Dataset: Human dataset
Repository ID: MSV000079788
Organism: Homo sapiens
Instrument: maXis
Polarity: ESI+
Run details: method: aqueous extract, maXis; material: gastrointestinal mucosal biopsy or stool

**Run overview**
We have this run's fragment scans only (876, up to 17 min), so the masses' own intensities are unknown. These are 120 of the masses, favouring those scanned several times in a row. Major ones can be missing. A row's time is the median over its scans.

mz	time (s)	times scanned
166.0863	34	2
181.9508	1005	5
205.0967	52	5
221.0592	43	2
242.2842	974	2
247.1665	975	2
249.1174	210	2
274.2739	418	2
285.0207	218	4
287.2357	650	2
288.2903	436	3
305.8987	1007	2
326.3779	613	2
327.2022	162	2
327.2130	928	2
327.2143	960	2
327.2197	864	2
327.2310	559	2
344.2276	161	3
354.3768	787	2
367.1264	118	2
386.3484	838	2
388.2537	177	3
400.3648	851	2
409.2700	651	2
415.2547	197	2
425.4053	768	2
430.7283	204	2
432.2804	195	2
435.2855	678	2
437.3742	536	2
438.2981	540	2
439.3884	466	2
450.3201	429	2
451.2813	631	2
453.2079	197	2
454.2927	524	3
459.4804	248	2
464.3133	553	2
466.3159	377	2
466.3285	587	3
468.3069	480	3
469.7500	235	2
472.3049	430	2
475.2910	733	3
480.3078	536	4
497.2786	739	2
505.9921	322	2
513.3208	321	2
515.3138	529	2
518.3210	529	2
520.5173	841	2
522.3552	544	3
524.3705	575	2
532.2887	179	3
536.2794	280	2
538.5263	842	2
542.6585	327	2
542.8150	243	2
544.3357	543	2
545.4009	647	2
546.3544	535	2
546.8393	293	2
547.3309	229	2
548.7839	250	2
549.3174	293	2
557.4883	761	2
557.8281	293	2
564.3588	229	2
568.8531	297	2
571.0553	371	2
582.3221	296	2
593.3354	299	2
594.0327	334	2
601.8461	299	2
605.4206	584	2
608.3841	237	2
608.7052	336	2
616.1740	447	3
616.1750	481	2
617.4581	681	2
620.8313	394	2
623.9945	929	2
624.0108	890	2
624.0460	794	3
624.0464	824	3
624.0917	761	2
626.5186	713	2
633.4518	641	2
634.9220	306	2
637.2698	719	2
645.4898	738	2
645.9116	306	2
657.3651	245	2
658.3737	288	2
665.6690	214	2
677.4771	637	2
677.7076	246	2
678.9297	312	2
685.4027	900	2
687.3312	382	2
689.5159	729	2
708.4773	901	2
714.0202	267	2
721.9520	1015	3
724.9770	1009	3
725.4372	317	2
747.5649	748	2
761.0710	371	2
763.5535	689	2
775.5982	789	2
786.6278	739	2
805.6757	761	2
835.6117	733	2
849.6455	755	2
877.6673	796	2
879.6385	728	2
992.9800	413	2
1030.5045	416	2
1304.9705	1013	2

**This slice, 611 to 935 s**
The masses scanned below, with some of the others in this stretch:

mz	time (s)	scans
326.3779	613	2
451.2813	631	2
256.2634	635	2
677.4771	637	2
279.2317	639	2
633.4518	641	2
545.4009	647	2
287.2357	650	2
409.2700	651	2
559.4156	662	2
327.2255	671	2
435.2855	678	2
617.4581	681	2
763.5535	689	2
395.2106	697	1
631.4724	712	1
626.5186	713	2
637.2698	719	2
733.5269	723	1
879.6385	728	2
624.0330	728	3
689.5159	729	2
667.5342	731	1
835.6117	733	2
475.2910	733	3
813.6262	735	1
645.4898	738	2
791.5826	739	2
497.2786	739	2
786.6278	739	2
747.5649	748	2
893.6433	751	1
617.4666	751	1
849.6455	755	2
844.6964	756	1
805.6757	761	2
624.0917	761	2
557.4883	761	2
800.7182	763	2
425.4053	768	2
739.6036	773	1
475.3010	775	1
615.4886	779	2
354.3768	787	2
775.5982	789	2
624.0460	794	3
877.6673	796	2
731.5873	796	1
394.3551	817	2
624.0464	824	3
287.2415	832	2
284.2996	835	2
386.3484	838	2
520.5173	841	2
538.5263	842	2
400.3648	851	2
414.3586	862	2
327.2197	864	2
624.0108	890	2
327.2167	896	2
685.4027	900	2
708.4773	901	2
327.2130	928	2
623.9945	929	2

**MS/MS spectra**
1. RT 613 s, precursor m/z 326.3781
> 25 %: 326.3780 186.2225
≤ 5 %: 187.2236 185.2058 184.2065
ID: Tentatively Didecyl-dimethylammonium, CCCCCCCCCC[N+](C)(C)CCCCCCCCCC or a related isomer (C22H48N, [M]+). Confidence 0.58. Likely class: Organonitrogen compounds.
Fragment ions: 184.2065 C12H26N+; 186.2225 C12H28N+; 326.3780 precursor

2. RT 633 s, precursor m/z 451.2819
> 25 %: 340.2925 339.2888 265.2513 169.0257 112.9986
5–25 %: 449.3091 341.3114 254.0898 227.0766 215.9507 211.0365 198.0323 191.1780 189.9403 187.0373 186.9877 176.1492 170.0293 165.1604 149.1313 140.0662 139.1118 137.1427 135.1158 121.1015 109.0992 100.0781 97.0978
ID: Likely formula C22H43O7P ([M+H]+, ion C22H44O7P+). Confidence 0.87. Likely class: Glycerophospholipids.
Fragment ions: 112.9986 CH6O4P+; 121.1015 C9H13+; 135.1158 C10H15+; 139.1118 C9H15O+; 149.1313 C11H17+; 169.0257 C4H10O5P+; 191.1780 C14H23+; 211.0365 C6H12O6P+; 265.2513 C18H33O+; 339.2888 C21H39O3+
Structure candidates for C22H43O7P [M+H]+, most likely first: 0.60 CCCCCCCCC=CCCCCCCCC(=O)OCC(O)COP(=O)(O)OC; 0.08 CCCCCCCCC=CCCCCCCCC(=O)OC(CO)COP(=O)(O)OC; 0.32 none of these

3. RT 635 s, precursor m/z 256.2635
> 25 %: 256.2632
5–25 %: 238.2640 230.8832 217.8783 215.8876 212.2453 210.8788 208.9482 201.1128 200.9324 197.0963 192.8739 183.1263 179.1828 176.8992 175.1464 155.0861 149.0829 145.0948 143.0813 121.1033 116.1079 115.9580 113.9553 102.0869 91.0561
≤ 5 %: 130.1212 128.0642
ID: Tentative composition C16H34NO+. This scan alone may not settle the call.

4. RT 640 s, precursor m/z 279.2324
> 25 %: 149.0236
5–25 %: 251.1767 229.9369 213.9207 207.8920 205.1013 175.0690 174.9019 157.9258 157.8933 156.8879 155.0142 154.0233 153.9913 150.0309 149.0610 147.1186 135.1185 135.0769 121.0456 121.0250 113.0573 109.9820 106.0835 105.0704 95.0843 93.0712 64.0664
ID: Ion formula C18H31O2+; adduct and structure open. This scan alone may not settle the call. Some main peaks are unassigned, so the spectrum may be mixed.

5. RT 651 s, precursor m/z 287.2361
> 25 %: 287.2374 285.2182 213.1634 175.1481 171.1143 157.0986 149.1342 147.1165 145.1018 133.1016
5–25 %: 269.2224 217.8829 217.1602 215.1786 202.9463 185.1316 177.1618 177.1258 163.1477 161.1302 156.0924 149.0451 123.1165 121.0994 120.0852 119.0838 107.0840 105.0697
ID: Ion formula C20H31O+; adduct and structure open.

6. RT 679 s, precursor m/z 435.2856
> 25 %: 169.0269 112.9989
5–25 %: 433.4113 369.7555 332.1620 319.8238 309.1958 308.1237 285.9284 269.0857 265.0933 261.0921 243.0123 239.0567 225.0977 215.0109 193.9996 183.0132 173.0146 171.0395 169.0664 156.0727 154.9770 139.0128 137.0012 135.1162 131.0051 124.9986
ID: Tentative composition C22H44O6P+. This scan alone may not settle the call.

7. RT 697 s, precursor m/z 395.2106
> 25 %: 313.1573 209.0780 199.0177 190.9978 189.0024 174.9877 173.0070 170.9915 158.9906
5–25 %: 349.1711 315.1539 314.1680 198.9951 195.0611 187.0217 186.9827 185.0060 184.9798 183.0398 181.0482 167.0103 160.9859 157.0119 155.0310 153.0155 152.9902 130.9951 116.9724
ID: Neutral losses: C2H6O to 349.1711. No confident formula. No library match.

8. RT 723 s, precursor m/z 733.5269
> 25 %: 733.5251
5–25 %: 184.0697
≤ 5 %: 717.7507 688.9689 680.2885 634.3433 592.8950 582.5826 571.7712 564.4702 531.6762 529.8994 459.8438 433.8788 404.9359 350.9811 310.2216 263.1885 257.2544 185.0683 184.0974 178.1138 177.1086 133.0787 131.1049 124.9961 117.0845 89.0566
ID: Tentative composition C42H74N2O6P+.

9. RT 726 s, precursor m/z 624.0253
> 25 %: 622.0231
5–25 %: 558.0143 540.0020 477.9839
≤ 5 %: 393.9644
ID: Likely inorganic or metal-containing ion. This scan alone may not settle the call. Confidence 0.70.

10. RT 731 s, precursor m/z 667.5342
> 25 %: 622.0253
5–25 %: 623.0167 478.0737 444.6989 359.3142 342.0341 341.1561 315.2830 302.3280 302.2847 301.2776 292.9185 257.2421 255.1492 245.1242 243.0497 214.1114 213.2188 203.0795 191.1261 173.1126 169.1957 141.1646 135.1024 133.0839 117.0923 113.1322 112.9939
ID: Low-mass fragments fit 169.1957 C12H25+, 141.1646 C10H21+, 113.1322 C8H17+. No confident formula. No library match.

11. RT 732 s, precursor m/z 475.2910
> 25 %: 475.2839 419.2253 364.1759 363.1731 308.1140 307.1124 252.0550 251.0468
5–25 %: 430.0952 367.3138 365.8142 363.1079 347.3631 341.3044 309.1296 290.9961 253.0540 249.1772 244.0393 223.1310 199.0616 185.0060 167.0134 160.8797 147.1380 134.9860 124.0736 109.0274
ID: Low-mass fragments fit 147.1380 C8H19O2+. No confident formula. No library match.

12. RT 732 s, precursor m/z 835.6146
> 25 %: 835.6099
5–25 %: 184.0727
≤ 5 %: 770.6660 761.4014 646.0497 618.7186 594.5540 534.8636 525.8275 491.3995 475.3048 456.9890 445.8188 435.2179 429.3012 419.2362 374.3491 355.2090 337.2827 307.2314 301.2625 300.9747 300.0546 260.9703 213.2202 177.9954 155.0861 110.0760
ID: Tentative composition C44H88N2O10P+. Another ion of the same compound would help confirm this.

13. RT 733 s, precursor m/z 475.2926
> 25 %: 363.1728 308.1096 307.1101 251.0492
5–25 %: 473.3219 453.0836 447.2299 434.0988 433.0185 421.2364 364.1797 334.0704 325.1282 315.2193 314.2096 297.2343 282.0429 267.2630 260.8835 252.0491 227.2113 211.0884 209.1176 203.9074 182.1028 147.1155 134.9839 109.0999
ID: Tentative composition C28H44O4P+. This scan alone may not settle the call.

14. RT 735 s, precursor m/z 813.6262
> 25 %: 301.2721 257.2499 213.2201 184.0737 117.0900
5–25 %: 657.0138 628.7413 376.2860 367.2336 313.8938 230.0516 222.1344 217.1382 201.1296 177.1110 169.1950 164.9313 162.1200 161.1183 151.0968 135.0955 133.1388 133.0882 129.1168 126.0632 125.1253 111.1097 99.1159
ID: Low-mass fragments fit 169.1950 C12H25+, 99.1159 C7H15+. No confident formula. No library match.

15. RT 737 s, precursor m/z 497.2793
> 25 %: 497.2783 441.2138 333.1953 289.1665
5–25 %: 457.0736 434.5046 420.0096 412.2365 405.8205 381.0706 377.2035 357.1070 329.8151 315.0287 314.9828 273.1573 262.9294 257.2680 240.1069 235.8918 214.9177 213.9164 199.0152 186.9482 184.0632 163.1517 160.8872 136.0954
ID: Tentative composition C28H43NaO4P+. Another ion of the same compound would help confirm this. Some main peaks are unassigned, so the spectrum may be mixed.

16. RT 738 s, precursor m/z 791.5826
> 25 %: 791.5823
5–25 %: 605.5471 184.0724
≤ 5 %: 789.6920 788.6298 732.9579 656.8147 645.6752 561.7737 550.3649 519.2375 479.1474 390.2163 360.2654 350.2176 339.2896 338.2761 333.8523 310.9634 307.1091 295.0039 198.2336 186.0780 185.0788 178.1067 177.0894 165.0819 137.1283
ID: Tentative composition C46H81NO7P+. The selected precursor is its M+1 isotope peak.

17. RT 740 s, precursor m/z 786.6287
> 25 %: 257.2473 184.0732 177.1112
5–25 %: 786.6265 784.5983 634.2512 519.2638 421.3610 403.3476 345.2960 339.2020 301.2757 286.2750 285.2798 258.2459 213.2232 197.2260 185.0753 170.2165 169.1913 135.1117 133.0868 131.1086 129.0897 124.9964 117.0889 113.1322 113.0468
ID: Low-mass fragments fit 135.1117 C5H15N2O2+, 113.1322 C8H17+. No confident formula. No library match.

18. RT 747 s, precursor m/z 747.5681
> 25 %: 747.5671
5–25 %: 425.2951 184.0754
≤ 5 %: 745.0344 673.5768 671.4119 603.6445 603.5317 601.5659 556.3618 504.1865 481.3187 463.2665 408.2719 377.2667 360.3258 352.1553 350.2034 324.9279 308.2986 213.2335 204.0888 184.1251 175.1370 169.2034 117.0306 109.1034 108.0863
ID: Tentative composition C40H80N2O8P+.
Fragment ions: 184.0754 C12H10NO+; 213.2335 C13H29N2+; 360.3258 C24H42NO+; 408.2719 C23H38NO5+; 747.5671 precursor

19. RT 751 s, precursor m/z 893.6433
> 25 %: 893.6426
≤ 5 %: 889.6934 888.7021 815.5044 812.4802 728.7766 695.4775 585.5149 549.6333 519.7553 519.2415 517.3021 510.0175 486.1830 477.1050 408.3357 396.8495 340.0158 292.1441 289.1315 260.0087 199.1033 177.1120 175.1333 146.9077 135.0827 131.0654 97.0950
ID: Tentative composition C50H95KO8P+. Another ion of the same compound would help confirm this.

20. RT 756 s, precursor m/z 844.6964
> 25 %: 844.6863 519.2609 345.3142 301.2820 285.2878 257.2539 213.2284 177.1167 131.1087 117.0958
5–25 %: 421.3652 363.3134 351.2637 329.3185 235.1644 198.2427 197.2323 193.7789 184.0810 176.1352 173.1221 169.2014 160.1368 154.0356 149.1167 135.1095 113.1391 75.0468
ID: Low-mass fragments fit 149.1167 C7H17O3+. No confident formula. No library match.

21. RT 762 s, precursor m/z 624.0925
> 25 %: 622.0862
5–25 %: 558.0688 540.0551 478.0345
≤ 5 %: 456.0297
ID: Candidate ion formulas, none certain: C29H22NO15+, score 0.09. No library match.

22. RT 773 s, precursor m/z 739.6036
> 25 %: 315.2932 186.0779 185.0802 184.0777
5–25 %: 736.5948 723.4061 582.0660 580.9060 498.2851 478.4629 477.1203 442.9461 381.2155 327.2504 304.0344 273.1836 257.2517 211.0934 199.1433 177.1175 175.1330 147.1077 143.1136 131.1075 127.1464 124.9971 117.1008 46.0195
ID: Low-mass fragments fit 131.1075 C7H15O2+, 127.1464 C9H19+, 117.1008 C5H13N2O+. No confident formula. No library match.

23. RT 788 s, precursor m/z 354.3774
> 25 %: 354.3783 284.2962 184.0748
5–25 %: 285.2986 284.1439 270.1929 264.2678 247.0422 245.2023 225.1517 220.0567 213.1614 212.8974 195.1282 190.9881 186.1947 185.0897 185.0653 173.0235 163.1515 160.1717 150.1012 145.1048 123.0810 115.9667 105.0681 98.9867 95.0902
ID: Low-mass fragments fit 123.0810 C8H11O+. No confident formula. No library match.

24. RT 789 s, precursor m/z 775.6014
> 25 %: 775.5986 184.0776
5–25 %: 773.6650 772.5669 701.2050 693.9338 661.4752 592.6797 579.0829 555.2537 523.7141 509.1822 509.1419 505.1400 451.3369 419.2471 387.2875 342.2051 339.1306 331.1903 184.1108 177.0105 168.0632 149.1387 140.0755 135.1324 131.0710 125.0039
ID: Low-mass fragments fit 149.1387 C5H17N4O+. No confident formula. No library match.

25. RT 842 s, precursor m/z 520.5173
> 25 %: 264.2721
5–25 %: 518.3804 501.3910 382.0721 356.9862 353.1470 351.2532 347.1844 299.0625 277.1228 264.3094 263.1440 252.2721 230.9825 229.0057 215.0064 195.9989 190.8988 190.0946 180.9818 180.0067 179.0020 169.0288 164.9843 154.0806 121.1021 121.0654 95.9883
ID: Low-mass fragments fit 121.1021 C9H13+, 121.0654 C8H9O+. No confident formula. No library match.

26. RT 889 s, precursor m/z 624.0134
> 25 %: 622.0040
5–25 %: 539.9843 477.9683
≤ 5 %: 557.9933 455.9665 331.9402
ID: Likely inorganic or metal-containing ion. Confidence 0.80.

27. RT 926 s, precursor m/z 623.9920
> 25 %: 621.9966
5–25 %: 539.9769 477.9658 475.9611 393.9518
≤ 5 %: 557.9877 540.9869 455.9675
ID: Likely inorganic or metal-containing ion. Confidence 0.80.

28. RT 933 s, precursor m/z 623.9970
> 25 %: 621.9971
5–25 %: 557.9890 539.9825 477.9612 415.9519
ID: Likely inorganic or metal-containing ion. Confidence 0.80.

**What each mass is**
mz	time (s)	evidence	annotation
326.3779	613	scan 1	tentatively Didecyl-dimethylammonium or an isomer, C22H48N [M]+, usually a lab contaminant
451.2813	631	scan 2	probably C22H43O7P [M+H]+
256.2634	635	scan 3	tentatively C16H34NO+
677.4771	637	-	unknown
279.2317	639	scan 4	probably C18H31O2+ (the spectrum may be mixed)
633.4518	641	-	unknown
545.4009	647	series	likely an ethoxylated polymer, one of a series with steps of C2H4O
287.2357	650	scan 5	probably C20H31O+
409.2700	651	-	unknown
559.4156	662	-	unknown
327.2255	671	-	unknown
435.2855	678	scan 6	tentatively C22H44O6P+
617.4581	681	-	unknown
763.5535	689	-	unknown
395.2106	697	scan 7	unknown
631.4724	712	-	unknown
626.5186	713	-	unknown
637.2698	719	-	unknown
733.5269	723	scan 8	tentatively C42H74N2O6P+
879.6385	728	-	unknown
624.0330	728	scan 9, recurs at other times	probably an inorganic or metal-containing ion (perhaps background, or a peak's tail)
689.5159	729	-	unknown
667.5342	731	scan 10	unknown
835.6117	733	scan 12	tentatively C44H88N2O10P+
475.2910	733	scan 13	tentatively C28H44O4P+
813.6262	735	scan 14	unknown
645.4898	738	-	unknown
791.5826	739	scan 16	perhaps an isotope peak of C46H81NO7P+
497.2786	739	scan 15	tentatively C28H43NaO4P+ (the spectrum may be mixed)
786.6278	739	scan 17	unknown
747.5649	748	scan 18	tentatively C40H80N2O8P+
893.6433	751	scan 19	tentatively C50H95KO8P+
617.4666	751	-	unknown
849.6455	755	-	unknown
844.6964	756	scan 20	unknown
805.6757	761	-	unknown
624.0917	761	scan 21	unknown
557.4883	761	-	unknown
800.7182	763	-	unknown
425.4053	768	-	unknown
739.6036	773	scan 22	unknown
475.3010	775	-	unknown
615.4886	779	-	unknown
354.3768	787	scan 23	unknown
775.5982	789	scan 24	unknown
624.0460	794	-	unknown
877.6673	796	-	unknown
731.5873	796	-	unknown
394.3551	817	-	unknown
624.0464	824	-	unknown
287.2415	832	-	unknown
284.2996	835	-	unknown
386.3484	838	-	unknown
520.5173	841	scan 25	unknown
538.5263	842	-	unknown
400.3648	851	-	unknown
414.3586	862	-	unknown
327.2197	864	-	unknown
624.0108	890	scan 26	probably an inorganic or metal-containing ion
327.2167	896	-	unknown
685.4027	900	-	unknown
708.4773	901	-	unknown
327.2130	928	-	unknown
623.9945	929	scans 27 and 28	probably an inorganic or metal-containing ion